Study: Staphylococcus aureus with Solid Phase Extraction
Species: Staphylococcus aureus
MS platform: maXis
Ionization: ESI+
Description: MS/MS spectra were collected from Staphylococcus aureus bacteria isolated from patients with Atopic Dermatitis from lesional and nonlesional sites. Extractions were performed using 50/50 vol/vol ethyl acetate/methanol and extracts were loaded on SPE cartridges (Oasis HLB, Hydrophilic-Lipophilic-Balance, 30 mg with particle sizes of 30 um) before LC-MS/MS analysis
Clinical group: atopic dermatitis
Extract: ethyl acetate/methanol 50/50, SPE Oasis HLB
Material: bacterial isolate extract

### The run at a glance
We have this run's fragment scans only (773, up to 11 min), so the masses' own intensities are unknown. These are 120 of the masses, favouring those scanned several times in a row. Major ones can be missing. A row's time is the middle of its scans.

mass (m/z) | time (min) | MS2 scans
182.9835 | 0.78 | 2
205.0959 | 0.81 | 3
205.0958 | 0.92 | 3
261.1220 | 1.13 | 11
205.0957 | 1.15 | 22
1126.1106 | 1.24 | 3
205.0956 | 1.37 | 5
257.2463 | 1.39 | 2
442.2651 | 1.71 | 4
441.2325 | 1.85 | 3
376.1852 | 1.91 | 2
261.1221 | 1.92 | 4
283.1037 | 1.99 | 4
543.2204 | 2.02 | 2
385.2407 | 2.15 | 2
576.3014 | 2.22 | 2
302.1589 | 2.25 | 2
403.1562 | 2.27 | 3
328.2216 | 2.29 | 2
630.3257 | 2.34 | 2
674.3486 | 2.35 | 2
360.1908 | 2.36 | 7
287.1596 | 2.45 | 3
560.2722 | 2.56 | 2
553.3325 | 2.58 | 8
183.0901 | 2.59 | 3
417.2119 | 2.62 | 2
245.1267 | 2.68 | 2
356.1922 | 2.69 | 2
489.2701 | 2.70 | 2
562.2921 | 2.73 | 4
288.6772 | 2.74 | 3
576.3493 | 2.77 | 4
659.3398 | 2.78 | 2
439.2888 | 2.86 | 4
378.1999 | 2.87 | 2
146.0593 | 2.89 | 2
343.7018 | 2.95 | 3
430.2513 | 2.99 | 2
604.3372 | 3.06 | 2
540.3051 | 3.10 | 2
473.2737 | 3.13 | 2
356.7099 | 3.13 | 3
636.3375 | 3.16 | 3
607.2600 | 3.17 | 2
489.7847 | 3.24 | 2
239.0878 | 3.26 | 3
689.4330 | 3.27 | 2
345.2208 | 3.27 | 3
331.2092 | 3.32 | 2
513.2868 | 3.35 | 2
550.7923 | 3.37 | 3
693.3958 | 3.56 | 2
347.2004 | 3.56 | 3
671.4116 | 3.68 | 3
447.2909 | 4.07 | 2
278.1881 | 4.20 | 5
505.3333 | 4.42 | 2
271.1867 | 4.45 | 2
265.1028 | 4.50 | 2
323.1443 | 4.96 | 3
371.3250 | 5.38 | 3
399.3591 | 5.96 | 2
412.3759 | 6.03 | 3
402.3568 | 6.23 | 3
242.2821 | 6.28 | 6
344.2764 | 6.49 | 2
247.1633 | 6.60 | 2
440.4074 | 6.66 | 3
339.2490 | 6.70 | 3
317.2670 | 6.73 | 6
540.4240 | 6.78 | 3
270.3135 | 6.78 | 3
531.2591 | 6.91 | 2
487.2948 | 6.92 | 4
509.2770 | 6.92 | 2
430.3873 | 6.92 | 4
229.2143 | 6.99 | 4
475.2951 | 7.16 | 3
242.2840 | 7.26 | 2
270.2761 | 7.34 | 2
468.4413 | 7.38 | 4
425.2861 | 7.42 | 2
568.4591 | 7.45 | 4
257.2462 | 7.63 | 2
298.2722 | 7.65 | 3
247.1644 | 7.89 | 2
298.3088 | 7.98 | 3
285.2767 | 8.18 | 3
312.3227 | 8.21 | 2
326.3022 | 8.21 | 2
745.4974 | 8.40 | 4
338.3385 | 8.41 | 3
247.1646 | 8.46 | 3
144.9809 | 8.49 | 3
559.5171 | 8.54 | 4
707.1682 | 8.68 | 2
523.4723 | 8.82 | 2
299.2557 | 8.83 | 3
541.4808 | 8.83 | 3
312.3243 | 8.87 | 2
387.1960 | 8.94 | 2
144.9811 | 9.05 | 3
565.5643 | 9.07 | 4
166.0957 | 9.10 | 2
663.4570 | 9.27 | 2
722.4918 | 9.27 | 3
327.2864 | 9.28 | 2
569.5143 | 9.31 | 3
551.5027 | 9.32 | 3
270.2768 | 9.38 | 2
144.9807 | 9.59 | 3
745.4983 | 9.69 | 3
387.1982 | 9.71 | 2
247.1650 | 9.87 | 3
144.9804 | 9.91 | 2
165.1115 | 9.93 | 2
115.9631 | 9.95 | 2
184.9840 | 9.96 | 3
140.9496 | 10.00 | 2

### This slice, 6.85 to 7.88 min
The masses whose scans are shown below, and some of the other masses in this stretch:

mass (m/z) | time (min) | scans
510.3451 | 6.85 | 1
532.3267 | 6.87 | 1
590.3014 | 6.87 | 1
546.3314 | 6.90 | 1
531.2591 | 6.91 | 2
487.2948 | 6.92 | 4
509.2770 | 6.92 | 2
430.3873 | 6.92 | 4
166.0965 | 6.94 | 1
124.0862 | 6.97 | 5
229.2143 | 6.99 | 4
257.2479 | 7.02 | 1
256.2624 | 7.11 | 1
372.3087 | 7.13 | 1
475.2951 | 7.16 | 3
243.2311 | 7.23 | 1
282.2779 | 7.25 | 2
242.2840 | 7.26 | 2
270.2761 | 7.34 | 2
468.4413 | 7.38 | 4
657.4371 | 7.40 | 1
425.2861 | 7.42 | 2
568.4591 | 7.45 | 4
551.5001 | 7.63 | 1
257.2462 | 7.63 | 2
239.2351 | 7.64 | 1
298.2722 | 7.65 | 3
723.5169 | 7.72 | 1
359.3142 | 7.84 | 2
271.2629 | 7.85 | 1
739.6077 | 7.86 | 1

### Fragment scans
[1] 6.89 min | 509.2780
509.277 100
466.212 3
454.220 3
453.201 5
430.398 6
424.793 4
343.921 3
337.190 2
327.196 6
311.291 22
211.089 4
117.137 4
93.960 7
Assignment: Ion formula probably C29H43NaO4P+. This ion alone may not settle the call.

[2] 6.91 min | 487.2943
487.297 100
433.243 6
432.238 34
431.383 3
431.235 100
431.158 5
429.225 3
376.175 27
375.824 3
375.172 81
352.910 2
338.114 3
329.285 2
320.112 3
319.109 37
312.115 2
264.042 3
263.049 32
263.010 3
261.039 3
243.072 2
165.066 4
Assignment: Tentatively CC(C)(C)c1cc2c(c(C(C)(C)C)c1)OP(=O)(O)Oc1c(cc(C(C)(C)C)cc1C(C)(C)C)C2 (C29H43O4P, [M+H]+). Estimated probability 0.55.
Possible structures for C29H43O4P [M+H]+ (probability):
- CC(C)(C)c1cc2c(c(C(C)(C)C)c1)OP(=O)(O)Oc1c(cc(C(C)(C)C)cc1C(C)(C)C)C2: 55%
- COP1(=O)Oc2c(cc(C(C)(C)C)cc2C(C)(C)C)-c2cc(C(C)(C)C)cc(C(C)(C)C)c2O1: 3%
- CC(C)(C)c1cc(C(C)(C)C)c2cc1Cc1cc(c(C(C)(C)C)cc1C(C)(C)C)OP(=O)(O)O2: 3%
- not listed: 39%
Fragment ions:
- 487.297 C29H44O4P+ precursor
- 431.235 C25H36O4P+ (loss of C4H8)
- 375.172 C21H28O4P+
- 319.109 C17H20O4P+

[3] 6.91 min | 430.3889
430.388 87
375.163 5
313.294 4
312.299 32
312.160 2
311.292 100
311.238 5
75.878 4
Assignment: Tentatively bis(2-hydroxyethyl)-methyl-(2-octadecanoyloxyethyl)azanium, CCCCCCCCCCCCCCCCCC(=O)OCC[N+](C)(CCO)CCO or a related isomer (C25H52NO4, [M]+). Estimated probability 0.62.
Fragment ions:
- 430.388 C25H52NO4+ precursor
- 311.292 C20H39O2+

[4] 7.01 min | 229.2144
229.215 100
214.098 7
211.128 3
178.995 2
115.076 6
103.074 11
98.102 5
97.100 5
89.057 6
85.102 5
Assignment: Ion formula C14H29O2+; adduct and structure open. Estimated probability 0.97.
Fragment ions:
- 229.215 C14H29O2+ precursor
- 115.076 C6H11O2+
- 103.074 C5H11O2+
- 97.100 C7H13+
- 85.102 C6H13+

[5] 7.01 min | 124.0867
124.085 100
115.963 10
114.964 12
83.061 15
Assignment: Ion formula probably C6H10N3+.

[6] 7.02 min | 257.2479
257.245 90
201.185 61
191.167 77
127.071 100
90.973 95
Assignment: Ion formula probably C16H33O2+.

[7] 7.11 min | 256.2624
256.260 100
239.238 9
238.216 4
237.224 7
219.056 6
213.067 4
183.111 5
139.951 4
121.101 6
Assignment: Ion formula probably C16H34NO+.

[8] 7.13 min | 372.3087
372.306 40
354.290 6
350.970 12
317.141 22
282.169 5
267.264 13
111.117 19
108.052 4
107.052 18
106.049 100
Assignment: Ion formula C21H42NO4+; adduct and structure open. Estimated probability 0.97.
Fragment ions:
- 372.306 C21H42NO4+ precursor
- 111.117 C8H15+
- 106.049 C3H8NO3+

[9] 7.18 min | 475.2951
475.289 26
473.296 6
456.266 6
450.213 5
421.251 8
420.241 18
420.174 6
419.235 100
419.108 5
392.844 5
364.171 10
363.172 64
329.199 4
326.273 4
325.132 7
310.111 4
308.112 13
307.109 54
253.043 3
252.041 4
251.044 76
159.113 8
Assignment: Tentatively bis(2,4-ditert-butylphenyl) hydrogen phosphate, CC(C)(C)c1ccc(OP(=O)(O)Oc2ccc(C(C)(C)C)cc2C(C)(C)C)c(C(C)(C)C)c1 (C28H43O4P, [M+H]+). Estimated probability 0.55.
Possible structures for C28H43O4P [M+H]+ (probability):
- bis(2,4-ditert-butylphenyl) hydrogen phosphate, CC(C)(C)c1ccc(OP(=O)(O)Oc2ccc(C(C)(C)C)cc2C(C)(C)C)c(C(C)(C)C)c1: 55%
- not listed: 45%
Fragment ions:
- 421.251 C24H38O4P+ (loss of C4H6)
- 419.235 C24H36O4P+ (loss of C4H8)
- 363.172 C20H28O4P+
- 307.109 C16H20O4P+
- 251.044 C12H12O4P+

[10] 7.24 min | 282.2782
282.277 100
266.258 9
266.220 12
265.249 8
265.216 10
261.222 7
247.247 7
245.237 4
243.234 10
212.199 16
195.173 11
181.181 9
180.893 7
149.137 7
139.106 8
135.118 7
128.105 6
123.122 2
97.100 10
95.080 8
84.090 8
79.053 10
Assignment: Ion formula probably C18H36NO+.

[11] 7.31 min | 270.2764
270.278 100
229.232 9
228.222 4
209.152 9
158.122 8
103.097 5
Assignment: Ion formula probably C17H36NO+. A better scan would help confirm this.

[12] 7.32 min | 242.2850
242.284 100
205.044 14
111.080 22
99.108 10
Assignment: Ion formula probably C16H36N+.

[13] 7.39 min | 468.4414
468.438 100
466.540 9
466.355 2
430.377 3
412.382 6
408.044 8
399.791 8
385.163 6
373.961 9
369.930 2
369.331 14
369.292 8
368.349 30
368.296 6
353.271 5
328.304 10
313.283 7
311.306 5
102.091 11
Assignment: Ion formula probably C29H58NO3+. A better scan would help confirm this.

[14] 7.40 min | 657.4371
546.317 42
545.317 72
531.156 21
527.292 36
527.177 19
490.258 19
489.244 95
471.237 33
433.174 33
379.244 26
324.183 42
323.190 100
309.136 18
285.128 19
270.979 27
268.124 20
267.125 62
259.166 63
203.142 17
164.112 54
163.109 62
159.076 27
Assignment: Ion formula probably C39H61O8+. A better scan would help confirm this.

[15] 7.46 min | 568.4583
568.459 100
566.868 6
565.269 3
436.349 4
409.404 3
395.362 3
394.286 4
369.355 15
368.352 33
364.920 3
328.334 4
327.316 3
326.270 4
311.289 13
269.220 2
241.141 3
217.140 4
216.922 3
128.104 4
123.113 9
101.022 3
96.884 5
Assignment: Likely formula C33H61NO6 ([M+H]+, ion C33H62NO6+). A better scan would help confirm this. Estimated probability 0.79.
Possible structures for C33H61NO6 [M+H]+ (probability):
- CCCCCCCCCCCCCCCCCC(=O)OCCN1C(C)(C)CC(OC(=O)CCC(=O)O)CC1(C)C (in silico): 15%
- not listed: 85%
Fragment ions:
- 568.459 C33H62NO6+ precursor
- 409.404 C27H53O2+
- 368.352 C23H46NO2+
- 326.270 C19H36NO3+
- 241.141 C13H21O4+
- 217.140 C11H21O4+
- 101.022 C4H5O3+

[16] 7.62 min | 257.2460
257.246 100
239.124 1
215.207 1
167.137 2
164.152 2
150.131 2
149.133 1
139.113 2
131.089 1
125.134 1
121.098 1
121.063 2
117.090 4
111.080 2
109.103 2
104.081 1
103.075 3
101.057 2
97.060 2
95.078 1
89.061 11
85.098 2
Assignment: Likely formula C16H32O2 ([M+H]+, ion C16H33O2+). Estimated probability 0.92.
Possible structures for C16H32O2 [M+H]+ (probability):
- Methyl pentadecanoate, CCCCCCCCCCCCCCC(=O)OC: 8%
- Palmitic acid, CCCCCCCCCCCCCCCC(=O)O: 8%
- Ethyl myristate, CCCCCCCCCCCCCC(=O)OCC: 7%
- not listed: 77%
Fragment ions:
- 257.246 C16H33O2+ precursor
- 139.113 C9H15O+
- 117.090 C6H13O2+
- 111.080 C7H11O+
- 103.075 C5H11O2+

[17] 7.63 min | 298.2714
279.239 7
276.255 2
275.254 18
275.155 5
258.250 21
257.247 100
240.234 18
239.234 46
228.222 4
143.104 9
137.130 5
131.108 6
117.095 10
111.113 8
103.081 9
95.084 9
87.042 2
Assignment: Ion formula C18H36NO2+; adduct and structure open. Estimated probability 0.95.
Fragment ions:
- 257.247 C16H33O2+ (loss of C2H3N)
- 239.234 C16H31O+ (loss of C2H5NO)
- 143.104 C8H15O2+
- 131.108 C7H15O2+
- 95.084 C7H11+

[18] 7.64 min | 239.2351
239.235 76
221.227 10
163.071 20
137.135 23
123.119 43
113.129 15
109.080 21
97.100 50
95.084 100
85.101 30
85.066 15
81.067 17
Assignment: Likely formula C16H32O2 ([M+H-H2O]+, ion C16H31O+). A better scan would help confirm this. Estimated probability 0.84.
Possible structures for C16H32O2 [M+H-H2O]+ (probability):
- Palmitic acid, CCCCCCCCCCCCCCCC(=O)O: 42%
- 2,3-dimethyltetradecanoic acid, CCCCCCCCCCCC(C)C(C)C(=O)O: 3%
- not listed: 55%
Fragment ions:
- 239.235 C16H31O+ precursor
- 221.227 C16H29+ (loss of H2O)
- 97.100 C7H13+
- 95.084 C7H11+
- 85.101 C6H13+

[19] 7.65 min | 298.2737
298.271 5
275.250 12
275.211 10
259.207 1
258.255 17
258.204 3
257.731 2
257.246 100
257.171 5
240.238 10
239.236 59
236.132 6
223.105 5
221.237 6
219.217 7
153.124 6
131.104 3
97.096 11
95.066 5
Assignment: Ion formula C18H36NO2+; adduct and structure open. A better scan would help confirm this. Estimated probability 0.92.
Fragment ions:
- 298.271 C18H36NO2+ precursor
- 257.246 C16H33O2+ (loss of C2H3N)
- 239.236 C16H31O+ (loss of C2H5NO)

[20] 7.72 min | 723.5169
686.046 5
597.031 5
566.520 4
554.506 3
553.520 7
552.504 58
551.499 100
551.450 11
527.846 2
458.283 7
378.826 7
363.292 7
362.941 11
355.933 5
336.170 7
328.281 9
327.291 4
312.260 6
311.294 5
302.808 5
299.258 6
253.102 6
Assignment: Ion formula probably C38H76O10P+.
Fragment ions:
- 553.520 C35H69O4+
- 363.292 C23H39O3+
- 311.294 C20H39O2+
- 299.258 C18H35O3+

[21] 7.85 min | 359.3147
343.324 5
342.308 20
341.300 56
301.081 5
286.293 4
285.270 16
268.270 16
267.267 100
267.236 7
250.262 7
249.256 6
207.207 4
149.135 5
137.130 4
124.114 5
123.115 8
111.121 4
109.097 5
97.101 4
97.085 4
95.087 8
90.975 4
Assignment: A weak lead: MG 18:0, C21H42O4, [M+H]+. A better scan would help confirm this. Estimated probability 0.60.
Fragment ions:
- 341.300 C21H41O3+ (loss of H2O)
- 267.267 C18H35O+ (loss of C3H8O3)
- 249.256 C18H33+
- 123.115 C9H15+

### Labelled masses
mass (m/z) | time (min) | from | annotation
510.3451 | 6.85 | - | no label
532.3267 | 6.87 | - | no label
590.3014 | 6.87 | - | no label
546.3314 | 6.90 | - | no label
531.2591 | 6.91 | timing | probably [M+2Na-H]+ of the molecule that gives 487.2948 (C29H43O4P), usually a lab contaminant
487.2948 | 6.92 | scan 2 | tentatively CC(C)(C)c1cc2c(c(C(C)(C)C)c1)OP(=O)(O)Oc1c(cc(C(C)(C)C)cc1C(C)(C)C)C2, C29H43O4P [M+H]+, usually a lab contaminant
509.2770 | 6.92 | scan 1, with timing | probably [M+Na]+ of the molecule that gives 487.2948 (C29H43O4P), usually a lab contaminant
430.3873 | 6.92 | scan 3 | tentatively bis(2-hydroxyethyl)-methyl-(2-octadecanoyloxyethyl)azanium or an isomer, C25H52NO4 [M]+, usually a lab contaminant
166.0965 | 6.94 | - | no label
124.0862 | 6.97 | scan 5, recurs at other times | tentatively C6H10N3+ (perhaps background, or a peak's tail)
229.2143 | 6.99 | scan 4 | C14H29O2+
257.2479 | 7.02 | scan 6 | tentatively C16H33O2+
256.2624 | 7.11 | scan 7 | tentatively C16H34NO+
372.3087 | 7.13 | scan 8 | C21H42NO4+
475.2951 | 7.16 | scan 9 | tentatively bis(2,4-ditert-butylphenyl) hydrogen phosphate, C28H43O4P [M+H]+, usually a lab contaminant
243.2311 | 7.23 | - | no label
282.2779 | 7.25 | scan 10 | tentatively C18H36NO+
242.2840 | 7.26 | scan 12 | tentatively C16H36N+
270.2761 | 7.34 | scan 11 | tentatively C17H36NO+
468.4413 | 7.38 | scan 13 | tentatively C29H58NO3+
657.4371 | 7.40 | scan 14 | tentatively C39H61O8+
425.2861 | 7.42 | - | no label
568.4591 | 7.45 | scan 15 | probably C33H61NO6 [M+H]+
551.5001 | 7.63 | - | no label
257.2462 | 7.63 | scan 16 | probably C16H32O2 [M+H]+
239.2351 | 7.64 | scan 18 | probably C16H32O2 [M+H-H2O]+
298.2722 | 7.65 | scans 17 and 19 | C18H36NO2+
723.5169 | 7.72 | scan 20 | tentatively C38H76O10P+
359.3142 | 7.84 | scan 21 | tentatively MG 18:0, C21H42O4 [M+H]+
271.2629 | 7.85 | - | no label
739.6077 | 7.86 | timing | probably [2M+Na]+ of the molecule that gives 359.3142 (tentatively MG 18:0)

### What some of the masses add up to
- At 6.92 min, 3 masses probably come from one molecule, tentatively CC(C)(C)c1cc2c(c(C(C)(C)C)c1)OP(=O)(O)Oc1c(cc(C(C)(C)C)cc1C(C)(C)C)C2 (C29H43O4P), usually a lab contaminant: 487.2948 [M+H]+, 509.2770 [M+Na]+ and 531.2591 [M+2Na-H]+.
- At 7.84 min, 2 masses probably come from one molecule, tentatively MG 18:0 (C21H42O4): 359.3142 [M+H]+ and 739.6077 [2M+Na]+.